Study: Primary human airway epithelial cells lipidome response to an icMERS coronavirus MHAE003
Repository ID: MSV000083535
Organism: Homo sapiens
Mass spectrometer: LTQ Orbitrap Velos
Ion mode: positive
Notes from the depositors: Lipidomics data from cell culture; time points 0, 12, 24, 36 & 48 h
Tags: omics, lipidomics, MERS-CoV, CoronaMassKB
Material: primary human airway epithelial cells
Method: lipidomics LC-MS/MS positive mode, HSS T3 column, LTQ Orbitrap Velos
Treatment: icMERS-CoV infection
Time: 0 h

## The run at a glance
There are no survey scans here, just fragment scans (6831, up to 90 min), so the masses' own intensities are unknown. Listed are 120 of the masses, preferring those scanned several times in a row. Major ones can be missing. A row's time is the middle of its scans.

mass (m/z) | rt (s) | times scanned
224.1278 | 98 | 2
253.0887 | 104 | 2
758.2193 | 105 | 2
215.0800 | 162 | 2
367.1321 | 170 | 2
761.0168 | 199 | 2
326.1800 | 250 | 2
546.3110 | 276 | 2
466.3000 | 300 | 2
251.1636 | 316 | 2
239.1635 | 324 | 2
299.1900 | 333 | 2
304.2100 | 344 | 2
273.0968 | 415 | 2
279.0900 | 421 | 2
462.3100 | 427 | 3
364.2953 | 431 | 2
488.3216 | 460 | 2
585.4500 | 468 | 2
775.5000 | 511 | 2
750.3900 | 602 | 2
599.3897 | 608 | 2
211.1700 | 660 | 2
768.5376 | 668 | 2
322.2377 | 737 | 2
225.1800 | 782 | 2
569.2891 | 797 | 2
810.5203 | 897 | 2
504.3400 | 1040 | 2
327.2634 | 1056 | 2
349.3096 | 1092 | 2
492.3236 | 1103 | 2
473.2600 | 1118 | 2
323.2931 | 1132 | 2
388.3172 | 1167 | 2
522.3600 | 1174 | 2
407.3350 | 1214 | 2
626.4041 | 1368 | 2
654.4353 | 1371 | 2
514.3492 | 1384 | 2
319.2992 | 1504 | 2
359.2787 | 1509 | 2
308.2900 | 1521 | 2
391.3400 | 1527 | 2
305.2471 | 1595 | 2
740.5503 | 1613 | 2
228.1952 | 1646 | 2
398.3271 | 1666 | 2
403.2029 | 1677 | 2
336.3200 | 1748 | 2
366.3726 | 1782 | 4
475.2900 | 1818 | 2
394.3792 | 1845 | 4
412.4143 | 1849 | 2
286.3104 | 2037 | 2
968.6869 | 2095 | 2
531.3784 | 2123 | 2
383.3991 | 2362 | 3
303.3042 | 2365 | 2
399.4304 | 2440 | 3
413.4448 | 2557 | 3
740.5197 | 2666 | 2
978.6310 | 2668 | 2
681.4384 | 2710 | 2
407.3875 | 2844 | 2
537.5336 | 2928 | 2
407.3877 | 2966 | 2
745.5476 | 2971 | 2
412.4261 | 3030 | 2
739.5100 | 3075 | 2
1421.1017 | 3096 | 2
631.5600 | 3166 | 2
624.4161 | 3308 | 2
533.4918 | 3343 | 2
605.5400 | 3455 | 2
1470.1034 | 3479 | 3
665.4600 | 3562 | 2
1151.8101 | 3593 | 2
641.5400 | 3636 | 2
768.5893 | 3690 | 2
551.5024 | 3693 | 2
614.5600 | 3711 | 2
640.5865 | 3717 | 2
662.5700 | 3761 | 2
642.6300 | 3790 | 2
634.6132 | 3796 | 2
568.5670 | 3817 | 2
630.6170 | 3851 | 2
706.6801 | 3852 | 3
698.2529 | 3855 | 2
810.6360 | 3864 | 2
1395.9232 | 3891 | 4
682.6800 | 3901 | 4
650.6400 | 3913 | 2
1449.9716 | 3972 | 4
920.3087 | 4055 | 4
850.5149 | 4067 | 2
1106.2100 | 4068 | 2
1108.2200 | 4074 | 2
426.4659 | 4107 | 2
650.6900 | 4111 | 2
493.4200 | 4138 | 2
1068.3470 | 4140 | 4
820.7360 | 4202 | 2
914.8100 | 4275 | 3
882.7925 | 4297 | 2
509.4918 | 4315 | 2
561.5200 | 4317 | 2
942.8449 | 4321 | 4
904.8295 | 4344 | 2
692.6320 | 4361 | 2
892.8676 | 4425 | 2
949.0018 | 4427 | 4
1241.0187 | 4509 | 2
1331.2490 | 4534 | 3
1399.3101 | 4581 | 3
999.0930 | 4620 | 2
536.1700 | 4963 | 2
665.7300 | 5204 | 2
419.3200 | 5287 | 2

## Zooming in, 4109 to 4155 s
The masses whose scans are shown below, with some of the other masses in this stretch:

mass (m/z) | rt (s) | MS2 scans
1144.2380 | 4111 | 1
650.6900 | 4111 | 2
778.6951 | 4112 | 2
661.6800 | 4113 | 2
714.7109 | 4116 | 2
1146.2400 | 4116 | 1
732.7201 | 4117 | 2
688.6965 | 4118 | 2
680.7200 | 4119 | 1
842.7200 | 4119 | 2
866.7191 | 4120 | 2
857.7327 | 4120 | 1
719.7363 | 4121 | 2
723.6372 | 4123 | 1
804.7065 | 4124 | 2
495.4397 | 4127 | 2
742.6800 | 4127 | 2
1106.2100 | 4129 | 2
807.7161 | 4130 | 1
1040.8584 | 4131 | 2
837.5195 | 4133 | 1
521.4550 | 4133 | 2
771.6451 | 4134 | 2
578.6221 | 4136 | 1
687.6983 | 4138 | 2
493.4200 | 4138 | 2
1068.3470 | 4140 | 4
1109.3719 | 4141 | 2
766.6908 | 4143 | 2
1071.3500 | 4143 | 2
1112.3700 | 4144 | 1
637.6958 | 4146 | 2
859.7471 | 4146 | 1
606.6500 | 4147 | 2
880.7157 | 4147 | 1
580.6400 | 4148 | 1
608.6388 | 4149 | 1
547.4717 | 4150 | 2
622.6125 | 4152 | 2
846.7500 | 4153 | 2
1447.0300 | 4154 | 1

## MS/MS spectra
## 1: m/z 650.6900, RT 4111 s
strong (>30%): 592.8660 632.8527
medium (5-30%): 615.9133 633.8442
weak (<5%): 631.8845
Likely inorganic or metal-containing ion.

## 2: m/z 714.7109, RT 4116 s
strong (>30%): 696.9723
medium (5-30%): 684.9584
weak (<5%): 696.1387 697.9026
Ion formula C48H92NO2+; adduct and structure open. This scan alone may not settle the call. Some main peaks are unassigned, so the spectrum may be mixed.

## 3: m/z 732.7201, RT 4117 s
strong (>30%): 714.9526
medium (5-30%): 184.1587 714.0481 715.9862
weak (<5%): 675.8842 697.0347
Ion formula probably C48H94NO3+. This ion alone may not settle the call. Some main peaks are unassigned, so the spectrum may be mixed.

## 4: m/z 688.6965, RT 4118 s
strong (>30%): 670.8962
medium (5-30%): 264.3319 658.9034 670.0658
Likely inorganic or metal-containing ion.

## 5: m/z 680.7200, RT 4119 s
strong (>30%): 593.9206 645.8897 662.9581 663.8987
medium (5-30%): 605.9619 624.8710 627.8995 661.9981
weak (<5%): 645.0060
Likely inorganic or metal-containing ion.

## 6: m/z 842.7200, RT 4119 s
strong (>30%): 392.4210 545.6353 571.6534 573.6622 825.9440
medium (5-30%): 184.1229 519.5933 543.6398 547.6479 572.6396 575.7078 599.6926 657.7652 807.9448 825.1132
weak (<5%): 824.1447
Ion formula probably C53H96NO6+. Some main peaks are unassigned, so the spectrum may be mixed.

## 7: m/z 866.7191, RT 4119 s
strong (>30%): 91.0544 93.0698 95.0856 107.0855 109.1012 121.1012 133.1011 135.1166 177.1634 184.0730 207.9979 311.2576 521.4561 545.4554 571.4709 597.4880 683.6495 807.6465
Formula only (level 4): ion C55H96NO6+; adduct uncertain.
Peak assignments: 91.0544 = C7H7+; 93.0698 = C7H9+; 95.0856 = C7H11+; 107.0855 = C8H11+; 109.1012 = C8H13+; 121.1012 = C9H13+; 133.1011 = C10H13+; 135.1166 = C10H15+; 177.1634 = C13H21+; 311.2576 = C19H35O3+; 521.4561 = C33H61O4+; 545.4554 = C35H61O4+; 571.4709 = C37H63O4+; 597.4880 = C39H65O4+; 683.6495 = C50H83+; 807.6465 = C52H87O6+ (loss of C3H9N)

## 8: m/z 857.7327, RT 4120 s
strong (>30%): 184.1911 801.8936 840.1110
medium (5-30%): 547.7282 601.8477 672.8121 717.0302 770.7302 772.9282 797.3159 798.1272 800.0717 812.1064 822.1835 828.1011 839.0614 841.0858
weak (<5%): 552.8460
Ion formula probably C53H97N2O6+. This ion alone may not settle the call.

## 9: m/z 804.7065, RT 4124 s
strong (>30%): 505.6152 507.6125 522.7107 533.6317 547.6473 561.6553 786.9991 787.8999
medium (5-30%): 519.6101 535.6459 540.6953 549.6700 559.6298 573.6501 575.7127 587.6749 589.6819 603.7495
Ion formula probably C50H94NO6+.

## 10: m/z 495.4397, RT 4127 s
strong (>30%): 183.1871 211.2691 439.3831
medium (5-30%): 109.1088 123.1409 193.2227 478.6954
Ion formula C31H59O4+; adduct and structure open. This scan alone may not settle the call.

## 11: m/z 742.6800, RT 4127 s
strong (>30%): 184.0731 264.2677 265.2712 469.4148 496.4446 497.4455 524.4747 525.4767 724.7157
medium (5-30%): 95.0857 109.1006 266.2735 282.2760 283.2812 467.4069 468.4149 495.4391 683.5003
Low-mass fragments fit 109.1006 C8H13+, 95.0857 C7H11+.

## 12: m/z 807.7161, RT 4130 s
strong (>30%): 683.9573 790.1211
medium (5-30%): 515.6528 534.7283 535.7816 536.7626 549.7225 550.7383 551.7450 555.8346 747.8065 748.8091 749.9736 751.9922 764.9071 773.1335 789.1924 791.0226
Ion formula probably C49H95N2O6+. This ion alone may not settle the call.

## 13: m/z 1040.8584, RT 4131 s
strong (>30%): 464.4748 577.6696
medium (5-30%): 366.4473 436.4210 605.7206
Ion formula probably C68H114NO6+. This scan alone may not settle the call.

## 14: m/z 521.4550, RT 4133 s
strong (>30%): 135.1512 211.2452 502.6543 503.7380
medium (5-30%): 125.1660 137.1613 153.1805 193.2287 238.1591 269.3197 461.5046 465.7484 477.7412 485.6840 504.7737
Ion formula C33H61O4+; adduct and structure open. This scan alone may not settle the call.

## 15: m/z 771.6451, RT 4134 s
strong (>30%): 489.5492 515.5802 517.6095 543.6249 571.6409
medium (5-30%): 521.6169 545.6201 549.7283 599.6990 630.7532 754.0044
Ion formula C47H88NaO6+; adduct and structure open. This scan alone may not settle the call.

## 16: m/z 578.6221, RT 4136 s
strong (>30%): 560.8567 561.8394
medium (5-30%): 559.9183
Ion formula probably C39H80NO+.

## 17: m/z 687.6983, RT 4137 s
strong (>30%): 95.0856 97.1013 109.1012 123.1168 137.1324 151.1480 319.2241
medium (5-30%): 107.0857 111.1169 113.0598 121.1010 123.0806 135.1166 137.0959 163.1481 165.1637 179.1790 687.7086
Best formula C47H90O2 as [M+H]+; not identified further.
Peak assignments: 95.0856 = C7H11+; 97.1013 = C7H13+; 107.0857 = C8H11+; 109.1012 = C8H13+; 111.1169 = C8H15+; 113.0598 = C6H9O2+; 121.1010 = C9H13+; 123.0806 = C8H11O+; 123.1168 = C9H15+; 135.1166 = C10H15+; 137.0959 = C9H13O+; 137.1324 = C10H17+; 151.1480 = C11H19+; 163.1481 = C12H19+; 165.1637 = C12H21+; 179.1790 = C13H23+; 687.7086 = precursor

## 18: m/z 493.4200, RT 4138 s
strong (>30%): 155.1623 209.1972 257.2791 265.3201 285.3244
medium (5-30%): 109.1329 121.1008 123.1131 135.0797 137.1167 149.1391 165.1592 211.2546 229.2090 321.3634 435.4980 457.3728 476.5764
Low-mass fragments fit 149.1391 C5H17N4O+, 121.1008 C9H13+.

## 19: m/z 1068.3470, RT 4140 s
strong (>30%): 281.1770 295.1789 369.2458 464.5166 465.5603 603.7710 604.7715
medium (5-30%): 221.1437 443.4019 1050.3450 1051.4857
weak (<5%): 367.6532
Likely siloxane background ion. This scan alone may not settle the call.

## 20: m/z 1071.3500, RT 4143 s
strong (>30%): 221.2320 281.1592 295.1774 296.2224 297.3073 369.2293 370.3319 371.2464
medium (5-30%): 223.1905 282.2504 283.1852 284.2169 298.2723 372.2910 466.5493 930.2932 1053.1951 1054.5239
Likely siloxane background ion. This scan alone may not settle the call.

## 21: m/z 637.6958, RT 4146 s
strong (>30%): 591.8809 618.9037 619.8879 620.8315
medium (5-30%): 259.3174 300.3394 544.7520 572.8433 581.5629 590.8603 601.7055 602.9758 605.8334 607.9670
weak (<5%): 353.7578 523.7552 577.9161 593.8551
Likely inorganic or metal-containing ion.

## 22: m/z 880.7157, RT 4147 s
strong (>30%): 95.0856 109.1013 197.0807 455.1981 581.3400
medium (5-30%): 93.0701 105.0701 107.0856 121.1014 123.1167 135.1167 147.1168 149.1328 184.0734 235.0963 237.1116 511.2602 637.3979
Low-mass fragments fit 149.1328 C11H17+, 147.1168 C11H15+, 135.1167 C10H15+, 123.1167 C9H15+, 121.1014 C9H13+, 109.1013 C8H13+, 107.0856 C8H11+, 105.0701 C8H9+, 95.0856 C7H11+, 93.0701 C7H9+.

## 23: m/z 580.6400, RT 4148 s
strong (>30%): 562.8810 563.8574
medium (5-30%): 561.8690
Likely inorganic or metal-containing ion.

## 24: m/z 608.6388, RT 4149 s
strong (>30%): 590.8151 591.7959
Likely inorganic or metal-containing ion. This scan alone may not settle the call.

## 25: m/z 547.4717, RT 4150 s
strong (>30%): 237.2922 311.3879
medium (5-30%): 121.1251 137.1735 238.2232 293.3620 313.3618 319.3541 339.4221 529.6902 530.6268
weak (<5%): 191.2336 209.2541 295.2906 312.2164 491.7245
Ion formula C35H63O4+; adduct and structure open. This scan alone may not settle the call.

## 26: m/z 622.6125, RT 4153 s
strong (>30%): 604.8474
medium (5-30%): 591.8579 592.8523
Ion formula probably C40H80NO3+.

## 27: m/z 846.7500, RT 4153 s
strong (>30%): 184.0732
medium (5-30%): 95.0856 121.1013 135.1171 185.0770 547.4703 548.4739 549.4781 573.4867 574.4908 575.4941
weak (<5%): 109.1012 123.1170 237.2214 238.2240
Low-mass fragments fit 135.1171 C10H15+, 121.1013 C9H13+, 95.0856 C7H11+.

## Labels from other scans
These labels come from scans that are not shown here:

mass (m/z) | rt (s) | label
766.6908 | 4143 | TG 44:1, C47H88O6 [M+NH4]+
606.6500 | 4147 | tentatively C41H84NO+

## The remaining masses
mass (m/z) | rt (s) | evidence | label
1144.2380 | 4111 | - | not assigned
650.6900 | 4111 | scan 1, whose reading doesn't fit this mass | not assigned
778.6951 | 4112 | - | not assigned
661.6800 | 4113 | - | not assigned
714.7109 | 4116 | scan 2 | probably C48H92NO2+ (the spectrum may be mixed)
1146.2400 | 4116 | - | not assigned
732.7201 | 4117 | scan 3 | tentatively C48H94NO3+ (the spectrum may be mixed)
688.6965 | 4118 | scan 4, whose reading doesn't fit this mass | not assigned
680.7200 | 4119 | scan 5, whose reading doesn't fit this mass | not assigned
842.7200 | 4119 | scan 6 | tentatively C53H96NO6+ (the spectrum may be mixed)
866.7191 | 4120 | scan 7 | C55H96NO6+
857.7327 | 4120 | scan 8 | tentatively C53H97N2O6+
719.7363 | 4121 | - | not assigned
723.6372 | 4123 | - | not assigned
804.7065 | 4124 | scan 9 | tentatively C50H94NO6+
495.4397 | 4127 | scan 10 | probably C31H59O4+
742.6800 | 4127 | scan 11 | not assigned
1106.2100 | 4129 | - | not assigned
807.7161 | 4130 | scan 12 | tentatively C49H95N2O6+
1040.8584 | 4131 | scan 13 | tentatively C68H114NO6+
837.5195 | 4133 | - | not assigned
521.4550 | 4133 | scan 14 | probably C33H61O4+
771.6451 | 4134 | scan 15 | probably C47H88NaO6+
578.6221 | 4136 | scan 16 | tentatively C39H80NO+
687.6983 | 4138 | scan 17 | probably C47H90O2 [M+H]+
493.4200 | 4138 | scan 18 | not assigned
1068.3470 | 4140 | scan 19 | probably a siloxane background ion
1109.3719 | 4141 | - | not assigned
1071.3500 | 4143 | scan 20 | probably a siloxane background ion
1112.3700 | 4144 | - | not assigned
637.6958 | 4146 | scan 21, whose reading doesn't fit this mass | not assigned
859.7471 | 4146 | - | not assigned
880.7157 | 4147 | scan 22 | not assigned
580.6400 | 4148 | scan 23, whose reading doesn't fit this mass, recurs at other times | not assigned (perhaps background, or a peak's tail)
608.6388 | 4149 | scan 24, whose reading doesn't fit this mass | not assigned
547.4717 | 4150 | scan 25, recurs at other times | probably C35H63O4+ (perhaps background, or a peak's tail)
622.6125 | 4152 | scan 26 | tentatively C40H80NO3+
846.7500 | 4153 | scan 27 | not assigned
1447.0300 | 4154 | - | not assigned